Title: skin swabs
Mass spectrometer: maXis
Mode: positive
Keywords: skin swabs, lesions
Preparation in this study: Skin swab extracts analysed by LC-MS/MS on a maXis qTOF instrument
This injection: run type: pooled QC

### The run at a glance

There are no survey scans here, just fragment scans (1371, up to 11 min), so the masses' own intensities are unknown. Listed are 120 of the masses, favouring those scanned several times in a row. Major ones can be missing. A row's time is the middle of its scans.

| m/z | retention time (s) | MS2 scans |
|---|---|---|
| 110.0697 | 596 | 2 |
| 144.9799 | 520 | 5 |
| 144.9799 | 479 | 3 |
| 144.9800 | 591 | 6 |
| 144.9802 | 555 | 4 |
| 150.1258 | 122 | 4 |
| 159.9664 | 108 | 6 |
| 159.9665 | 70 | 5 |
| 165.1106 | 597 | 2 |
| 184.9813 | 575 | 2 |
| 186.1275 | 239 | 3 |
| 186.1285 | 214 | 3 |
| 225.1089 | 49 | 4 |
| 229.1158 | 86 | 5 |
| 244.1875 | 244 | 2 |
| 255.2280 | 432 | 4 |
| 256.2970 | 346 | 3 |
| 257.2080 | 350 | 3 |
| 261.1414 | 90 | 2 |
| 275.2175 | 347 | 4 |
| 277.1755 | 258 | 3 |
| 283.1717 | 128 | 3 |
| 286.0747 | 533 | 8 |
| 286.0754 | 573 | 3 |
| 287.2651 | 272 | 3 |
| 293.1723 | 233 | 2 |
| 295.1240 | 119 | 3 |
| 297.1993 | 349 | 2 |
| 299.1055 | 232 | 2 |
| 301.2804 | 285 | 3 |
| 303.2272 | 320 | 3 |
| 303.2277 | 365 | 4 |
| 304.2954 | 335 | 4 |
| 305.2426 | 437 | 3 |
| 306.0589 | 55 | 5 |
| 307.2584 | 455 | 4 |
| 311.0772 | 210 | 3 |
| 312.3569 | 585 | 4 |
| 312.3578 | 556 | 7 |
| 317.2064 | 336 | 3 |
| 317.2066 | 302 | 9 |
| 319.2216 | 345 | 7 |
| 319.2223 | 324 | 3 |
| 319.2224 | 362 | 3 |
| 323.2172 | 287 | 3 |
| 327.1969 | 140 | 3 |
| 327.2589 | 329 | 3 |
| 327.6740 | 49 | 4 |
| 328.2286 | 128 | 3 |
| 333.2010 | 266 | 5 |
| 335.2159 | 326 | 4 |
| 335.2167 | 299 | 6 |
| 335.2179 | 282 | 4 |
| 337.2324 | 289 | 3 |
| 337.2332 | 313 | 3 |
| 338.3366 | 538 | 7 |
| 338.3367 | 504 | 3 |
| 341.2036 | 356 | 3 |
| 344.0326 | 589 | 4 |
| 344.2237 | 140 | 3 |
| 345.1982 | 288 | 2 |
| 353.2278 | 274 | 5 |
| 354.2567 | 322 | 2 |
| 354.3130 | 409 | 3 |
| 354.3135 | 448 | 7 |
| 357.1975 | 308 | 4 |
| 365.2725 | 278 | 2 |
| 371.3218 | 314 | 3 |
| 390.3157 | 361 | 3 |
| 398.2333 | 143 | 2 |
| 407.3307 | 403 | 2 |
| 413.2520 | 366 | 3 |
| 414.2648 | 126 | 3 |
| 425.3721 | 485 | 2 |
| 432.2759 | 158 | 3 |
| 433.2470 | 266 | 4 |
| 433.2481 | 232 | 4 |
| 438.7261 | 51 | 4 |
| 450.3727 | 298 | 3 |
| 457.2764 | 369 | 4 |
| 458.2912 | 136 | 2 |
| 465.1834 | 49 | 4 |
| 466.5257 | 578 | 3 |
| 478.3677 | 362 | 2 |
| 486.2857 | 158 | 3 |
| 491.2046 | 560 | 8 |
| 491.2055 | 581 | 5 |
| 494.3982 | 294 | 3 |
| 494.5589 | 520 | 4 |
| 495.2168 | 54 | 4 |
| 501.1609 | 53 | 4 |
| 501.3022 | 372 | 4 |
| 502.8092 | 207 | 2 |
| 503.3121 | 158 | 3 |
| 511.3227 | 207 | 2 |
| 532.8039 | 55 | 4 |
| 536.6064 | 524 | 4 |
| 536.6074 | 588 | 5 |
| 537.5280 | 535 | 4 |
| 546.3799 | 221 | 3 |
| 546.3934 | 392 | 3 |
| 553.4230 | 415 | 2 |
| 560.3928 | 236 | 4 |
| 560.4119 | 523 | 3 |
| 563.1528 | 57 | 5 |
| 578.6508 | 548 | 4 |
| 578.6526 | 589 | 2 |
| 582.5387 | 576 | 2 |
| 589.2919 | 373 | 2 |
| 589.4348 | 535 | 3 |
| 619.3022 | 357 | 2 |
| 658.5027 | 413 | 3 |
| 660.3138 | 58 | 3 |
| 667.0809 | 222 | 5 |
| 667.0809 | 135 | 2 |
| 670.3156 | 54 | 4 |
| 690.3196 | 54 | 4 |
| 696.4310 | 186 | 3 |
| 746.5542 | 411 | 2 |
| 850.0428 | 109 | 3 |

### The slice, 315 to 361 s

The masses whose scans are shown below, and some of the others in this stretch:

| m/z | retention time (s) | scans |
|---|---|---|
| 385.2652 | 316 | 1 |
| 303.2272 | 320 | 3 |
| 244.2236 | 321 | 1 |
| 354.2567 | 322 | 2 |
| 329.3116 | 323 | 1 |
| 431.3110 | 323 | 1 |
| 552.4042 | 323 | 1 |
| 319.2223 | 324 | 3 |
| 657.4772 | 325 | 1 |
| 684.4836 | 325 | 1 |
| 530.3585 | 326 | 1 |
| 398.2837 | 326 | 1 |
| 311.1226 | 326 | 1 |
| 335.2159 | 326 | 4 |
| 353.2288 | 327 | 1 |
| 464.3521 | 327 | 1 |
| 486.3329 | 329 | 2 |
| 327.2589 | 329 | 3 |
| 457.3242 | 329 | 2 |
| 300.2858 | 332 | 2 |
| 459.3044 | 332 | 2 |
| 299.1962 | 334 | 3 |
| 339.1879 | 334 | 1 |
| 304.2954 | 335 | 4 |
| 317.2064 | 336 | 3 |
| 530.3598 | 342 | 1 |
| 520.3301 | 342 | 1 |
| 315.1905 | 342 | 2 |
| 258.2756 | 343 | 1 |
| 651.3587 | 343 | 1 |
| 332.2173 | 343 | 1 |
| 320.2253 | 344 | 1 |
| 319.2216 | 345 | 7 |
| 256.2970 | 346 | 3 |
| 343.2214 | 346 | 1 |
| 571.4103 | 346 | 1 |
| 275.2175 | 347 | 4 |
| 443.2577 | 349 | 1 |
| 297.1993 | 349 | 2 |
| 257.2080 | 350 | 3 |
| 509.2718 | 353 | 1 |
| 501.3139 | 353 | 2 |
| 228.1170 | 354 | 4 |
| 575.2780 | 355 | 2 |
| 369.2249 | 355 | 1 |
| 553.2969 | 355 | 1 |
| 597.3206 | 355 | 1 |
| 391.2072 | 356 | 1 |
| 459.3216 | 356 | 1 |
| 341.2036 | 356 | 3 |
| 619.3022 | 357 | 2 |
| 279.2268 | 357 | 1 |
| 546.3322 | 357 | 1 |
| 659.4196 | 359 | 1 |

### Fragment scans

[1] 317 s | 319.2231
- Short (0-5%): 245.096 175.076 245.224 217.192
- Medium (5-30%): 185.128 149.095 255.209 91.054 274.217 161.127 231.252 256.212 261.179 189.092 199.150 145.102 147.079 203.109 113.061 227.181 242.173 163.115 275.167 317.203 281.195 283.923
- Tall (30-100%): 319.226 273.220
Likely formula C20H30O3 ([M+H]+, ion C20H31O3+). A better scan would help confirm this.

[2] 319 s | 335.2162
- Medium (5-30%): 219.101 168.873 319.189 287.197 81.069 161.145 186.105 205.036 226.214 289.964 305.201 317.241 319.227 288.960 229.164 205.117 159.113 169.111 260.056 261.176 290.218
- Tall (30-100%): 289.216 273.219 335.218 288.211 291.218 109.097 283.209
Best ion formula, uncertain: C20H29O4+. What was isolated is the M+2 isotope of that ion.

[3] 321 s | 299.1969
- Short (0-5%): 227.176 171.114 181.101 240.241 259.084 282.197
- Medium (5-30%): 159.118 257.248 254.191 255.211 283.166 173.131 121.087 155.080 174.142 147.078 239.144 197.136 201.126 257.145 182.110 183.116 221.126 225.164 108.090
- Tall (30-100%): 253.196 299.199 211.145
Best ion formula, uncertain: C20H27O2+.

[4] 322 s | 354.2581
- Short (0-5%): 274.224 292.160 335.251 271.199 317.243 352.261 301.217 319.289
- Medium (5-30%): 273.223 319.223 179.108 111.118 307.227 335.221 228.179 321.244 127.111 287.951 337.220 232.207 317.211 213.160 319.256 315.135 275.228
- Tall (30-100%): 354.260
Best ion formula, uncertain: C18H37NNaO4+. Another ion of the same compound would help confirm this.

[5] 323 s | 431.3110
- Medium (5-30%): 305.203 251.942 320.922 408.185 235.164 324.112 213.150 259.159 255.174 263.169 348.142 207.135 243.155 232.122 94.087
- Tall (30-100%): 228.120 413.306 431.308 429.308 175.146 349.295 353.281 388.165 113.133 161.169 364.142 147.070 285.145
Best ion formula, uncertain: C27H43O4+. A better scan would help confirm this. Some main peaks are unassigned, so the spectrum may be mixed.

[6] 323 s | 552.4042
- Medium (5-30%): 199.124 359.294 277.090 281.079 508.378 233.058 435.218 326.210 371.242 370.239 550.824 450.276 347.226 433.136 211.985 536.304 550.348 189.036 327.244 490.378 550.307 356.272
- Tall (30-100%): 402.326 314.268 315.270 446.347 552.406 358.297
Formula candidates: C28H59NO7P+, score 0.59. If right, neutral C28H58NO7P, [M+H]+.

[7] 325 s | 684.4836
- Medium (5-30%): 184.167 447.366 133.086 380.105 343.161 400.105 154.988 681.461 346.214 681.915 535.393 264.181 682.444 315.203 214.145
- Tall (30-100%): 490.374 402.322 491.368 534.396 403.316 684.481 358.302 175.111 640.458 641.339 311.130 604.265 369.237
Formula candidates: C34H71NO10P+, score 0.12.

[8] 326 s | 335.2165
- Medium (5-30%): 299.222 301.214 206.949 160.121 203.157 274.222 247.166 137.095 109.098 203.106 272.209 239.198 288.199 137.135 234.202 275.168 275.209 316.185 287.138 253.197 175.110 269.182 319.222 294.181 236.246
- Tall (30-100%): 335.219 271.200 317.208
Best ion formula, uncertain: C20H29O4+. What was isolated is the M+2 isotope of that ion.

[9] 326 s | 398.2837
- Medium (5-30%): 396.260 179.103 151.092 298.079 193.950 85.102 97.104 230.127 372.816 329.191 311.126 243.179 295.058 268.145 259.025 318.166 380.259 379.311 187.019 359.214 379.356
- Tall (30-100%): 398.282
Best ion formula, uncertain: C20H41NNaO5+. Another ion of the same compound would help confirm this.

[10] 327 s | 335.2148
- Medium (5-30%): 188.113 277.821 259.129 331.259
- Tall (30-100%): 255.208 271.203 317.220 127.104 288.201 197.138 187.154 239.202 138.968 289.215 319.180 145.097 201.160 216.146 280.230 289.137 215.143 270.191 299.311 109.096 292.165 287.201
Best ion formula, uncertain: C20H29O4+. What was isolated is the M+2 isotope of that ion.

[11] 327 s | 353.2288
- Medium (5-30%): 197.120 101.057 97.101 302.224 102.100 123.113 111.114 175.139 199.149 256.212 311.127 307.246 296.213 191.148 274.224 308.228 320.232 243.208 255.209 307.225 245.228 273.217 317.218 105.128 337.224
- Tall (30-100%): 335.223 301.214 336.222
Best ion formula, uncertain: C20H33O5+. A better scan would help confirm this. Some main peaks are unassigned, so the spectrum may be mixed.

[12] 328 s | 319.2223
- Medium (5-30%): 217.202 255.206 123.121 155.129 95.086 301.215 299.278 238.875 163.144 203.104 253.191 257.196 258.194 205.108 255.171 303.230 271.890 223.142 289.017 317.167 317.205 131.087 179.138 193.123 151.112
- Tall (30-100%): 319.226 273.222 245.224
Composition C20H31O3+; not identified further. A better scan would help confirm this.

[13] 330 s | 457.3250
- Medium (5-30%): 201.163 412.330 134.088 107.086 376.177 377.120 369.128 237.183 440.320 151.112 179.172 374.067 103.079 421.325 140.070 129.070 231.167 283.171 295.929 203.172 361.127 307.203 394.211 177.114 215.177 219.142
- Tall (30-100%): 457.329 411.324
Best ion formula, uncertain: C29H45O4+. A better scan would help confirm this. Some main peaks are unassigned, so the spectrum may be mixed.

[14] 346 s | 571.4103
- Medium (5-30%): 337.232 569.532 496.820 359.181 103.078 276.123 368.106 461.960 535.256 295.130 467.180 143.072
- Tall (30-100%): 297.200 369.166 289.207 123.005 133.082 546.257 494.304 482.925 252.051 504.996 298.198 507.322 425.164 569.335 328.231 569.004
Best ion formula, uncertain: C30H60NaO8+. Another ion of the same compound would help confirm this. Some main peaks are unassigned, so the spectrum may be mixed.

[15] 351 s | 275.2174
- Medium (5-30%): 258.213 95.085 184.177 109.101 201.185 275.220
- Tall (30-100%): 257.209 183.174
Likely the lipid MG 12:0 (C15H30O4, [M+H]+).

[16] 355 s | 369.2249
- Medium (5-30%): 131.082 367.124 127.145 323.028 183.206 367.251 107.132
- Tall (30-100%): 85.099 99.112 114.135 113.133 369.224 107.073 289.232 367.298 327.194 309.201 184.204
Mass differences fit C2H4O2 to 309.201. Low-mass fragments fit 113.133 C8H17+, 85.099 C6H13+.

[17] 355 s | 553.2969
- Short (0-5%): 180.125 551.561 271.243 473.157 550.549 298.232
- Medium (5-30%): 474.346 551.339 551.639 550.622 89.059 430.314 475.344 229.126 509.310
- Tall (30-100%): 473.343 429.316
Tentatively CCCCCCCCCCCCOCCOCCOCCOCCOCCOCCOS(=O)(=O)O or a related isomer (C24H50O10S, [M+Na]+). A better scan would help confirm this.

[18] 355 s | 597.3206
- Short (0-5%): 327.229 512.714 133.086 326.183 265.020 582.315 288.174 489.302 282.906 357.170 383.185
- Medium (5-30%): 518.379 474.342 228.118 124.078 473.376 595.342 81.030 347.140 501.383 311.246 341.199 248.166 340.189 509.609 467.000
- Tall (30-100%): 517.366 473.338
Tentatively CCCCCCCCCCCCOCCOCCOCCOCCOCCOCCOCCOS(=O)(=O)O or a related isomer (C26H54O11S, [M+Na]+). A better scan would help confirm this.

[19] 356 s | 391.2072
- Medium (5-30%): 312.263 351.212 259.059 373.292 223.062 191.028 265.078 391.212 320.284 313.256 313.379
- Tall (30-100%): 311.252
Best ion formula, uncertain: C17H36NaO6S+. A better scan would help confirm this.
Ranked candidates for C17H36O6S [M+Na]+: 26% 2-(2-tridecoxyethoxy)ethyl hydrogen sulfate, CCCCCCCCCCCCCOCCOCCOS(=O)(=O)O | 74% something else

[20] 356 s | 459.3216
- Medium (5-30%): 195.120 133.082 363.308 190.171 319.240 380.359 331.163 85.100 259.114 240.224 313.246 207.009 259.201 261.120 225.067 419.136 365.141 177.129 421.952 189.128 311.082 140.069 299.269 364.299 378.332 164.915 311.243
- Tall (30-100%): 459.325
Best ion formula, uncertain: C30H44NaO2+. Another ion of the same compound would help confirm this.

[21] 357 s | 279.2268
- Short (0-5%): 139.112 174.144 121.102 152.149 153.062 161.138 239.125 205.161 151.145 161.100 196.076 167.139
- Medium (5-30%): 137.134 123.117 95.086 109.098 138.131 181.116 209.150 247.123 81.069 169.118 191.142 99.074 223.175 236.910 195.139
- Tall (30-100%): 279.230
No annotation.

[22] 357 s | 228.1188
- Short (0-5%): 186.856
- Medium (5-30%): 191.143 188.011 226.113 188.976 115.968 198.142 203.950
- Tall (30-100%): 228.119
Best ion formula, uncertain: C9H19NNaO4+. Another ion of the same compound would help confirm this.

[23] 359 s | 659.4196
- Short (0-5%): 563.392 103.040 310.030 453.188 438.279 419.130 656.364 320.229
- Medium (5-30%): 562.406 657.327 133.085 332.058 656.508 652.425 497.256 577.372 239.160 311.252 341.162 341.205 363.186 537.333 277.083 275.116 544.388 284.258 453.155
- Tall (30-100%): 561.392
Best ion formula, uncertain: C40H60NaO6+. A better scan would help confirm this.
Ranked candidates for C20H30O3 [2M+Na]+: 29% Oxymesterone, CC12CCC(=O)C(O)=C1CCC1C2CCC2(C)C1CCC2(C)O | 71% something else

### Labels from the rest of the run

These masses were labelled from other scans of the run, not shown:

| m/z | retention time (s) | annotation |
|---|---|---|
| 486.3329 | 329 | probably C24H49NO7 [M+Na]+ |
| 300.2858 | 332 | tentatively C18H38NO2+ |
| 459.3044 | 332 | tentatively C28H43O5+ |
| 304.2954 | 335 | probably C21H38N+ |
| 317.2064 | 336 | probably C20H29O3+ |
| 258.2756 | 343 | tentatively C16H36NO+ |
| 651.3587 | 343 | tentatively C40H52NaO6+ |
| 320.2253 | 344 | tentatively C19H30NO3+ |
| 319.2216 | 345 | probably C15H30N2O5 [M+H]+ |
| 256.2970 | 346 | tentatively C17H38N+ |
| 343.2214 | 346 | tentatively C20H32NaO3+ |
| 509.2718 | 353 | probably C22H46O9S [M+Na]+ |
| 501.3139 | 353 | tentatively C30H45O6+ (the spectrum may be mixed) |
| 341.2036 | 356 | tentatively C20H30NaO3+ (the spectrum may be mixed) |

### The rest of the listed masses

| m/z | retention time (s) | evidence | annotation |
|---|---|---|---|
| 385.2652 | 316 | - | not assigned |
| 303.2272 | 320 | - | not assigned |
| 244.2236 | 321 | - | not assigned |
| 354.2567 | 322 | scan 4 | tentatively C18H37NNaO4+ |
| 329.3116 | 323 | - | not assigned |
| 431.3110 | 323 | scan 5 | tentatively C27H43O4+ (the spectrum may be mixed) |
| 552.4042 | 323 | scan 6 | not assigned |
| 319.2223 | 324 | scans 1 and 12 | probably C20H30O3 [M+H]+ |
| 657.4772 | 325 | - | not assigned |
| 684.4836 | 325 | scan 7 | not assigned |
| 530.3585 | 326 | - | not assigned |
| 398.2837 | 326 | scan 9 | tentatively C20H41NNaO5+ |
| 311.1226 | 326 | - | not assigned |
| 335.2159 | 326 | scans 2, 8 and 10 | perhaps an isotope peak of C20H29O4+ |
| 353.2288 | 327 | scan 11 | tentatively C20H33O5+ (the spectrum may be mixed) |
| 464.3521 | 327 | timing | probably [M+H]+ of the molecule that gives 486.3329 (C24H49NO7) |
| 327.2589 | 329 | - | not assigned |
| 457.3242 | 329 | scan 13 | tentatively C29H45O4+ (the spectrum may be mixed) |
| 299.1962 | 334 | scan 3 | tentatively C20H27O2+ |
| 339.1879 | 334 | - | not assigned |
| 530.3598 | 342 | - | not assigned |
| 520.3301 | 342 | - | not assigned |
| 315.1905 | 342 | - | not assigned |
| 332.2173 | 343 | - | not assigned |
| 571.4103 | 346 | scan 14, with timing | probably [2M+Na]+ of the molecule that gives 275.2175 (likely MG 12:0) |
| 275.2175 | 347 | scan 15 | likely MG 12:0, C15H30O4 [M+H]+ |
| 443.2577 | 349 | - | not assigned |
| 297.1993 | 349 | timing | probably [M+Na]+ of the molecule that gives 275.2175 (likely MG 12:0) |
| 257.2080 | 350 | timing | probably [M+H-H2O]+ of the molecule that gives 275.2175 (likely MG 12:0) |
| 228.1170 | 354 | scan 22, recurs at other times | tentatively C9H19NNaO4+ (perhaps background, or a peak's tail) |
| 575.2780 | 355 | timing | probably [M+2Na-H]+ of the molecule that gives 553.2969 (tentatively CCCCCCCCCCCCOCCOCCOCCOCCOCCOCCOS(=O)(=O)O or an isomer), usually a lab contaminant |
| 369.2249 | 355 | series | probably a PEG-type polymer or detergent, one of a series with steps of C2H4O |
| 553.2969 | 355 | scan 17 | tentatively CCCCCCCCCCCCOCCOCCOCCOCCOCCOCCOS(=O)(=O)O or an isomer, C24H50O10S [M+Na]+, usually a lab contaminant |
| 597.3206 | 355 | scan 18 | tentatively CCCCCCCCCCCCOCCOCCOCCOCCOCCOCCOCCOS(=O)(=O)O or an isomer, C26H54O11S [M+Na]+, usually a lab contaminant |
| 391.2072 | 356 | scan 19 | tentatively C17H36NaO6S+ |
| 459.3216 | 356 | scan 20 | tentatively C30H44NaO2+ |
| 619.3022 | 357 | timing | probably [M+2Na-H]+ of the molecule that gives 597.3206 (tentatively CCCCCCCCCCCCOCCOCCOCCOCCOCCOCCOCCOS(=O)(=O)O or an isomer), usually a lab contaminant |
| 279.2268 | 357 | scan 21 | not assigned |
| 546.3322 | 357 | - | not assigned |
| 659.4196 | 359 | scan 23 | tentatively C40H60NaO6+ |

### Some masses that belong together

- At 329 s, 2 masses probably come from one molecule, C24H49NO7: 486.3329 [M+Na]+ and 464.3521 [M+H]+.
- At 347 s, 4 masses probably come from one molecule, likely MG 12:0 (C15H30O4): 275.2175 [M+H]+, 297.1993 [M+Na]+, 257.2080 [M+H-H2O]+ and 571.4103 [2M+Na]+.
- At 355 s, 2 masses probably come from one molecule, tentatively CCCCCCCCCCCCOCCOCCOCCOCCOCCOCCOS(=O)(=O)O or an isomer (C24H50O10S), usually a lab contaminant: 553.2969 [M+Na]+ and 575.2780 [M+2Na-H]+.
- At 355 s, 2 masses probably come from one molecule, tentatively CCCCCCCCCCCCOCCOCCOCCOCCOCCOCCOCCOS(=O)(=O)O or an isomer (C26H54O11S), usually a lab contaminant: 597.3206 [M+Na]+ and 619.3022 [M+2Na-H]+.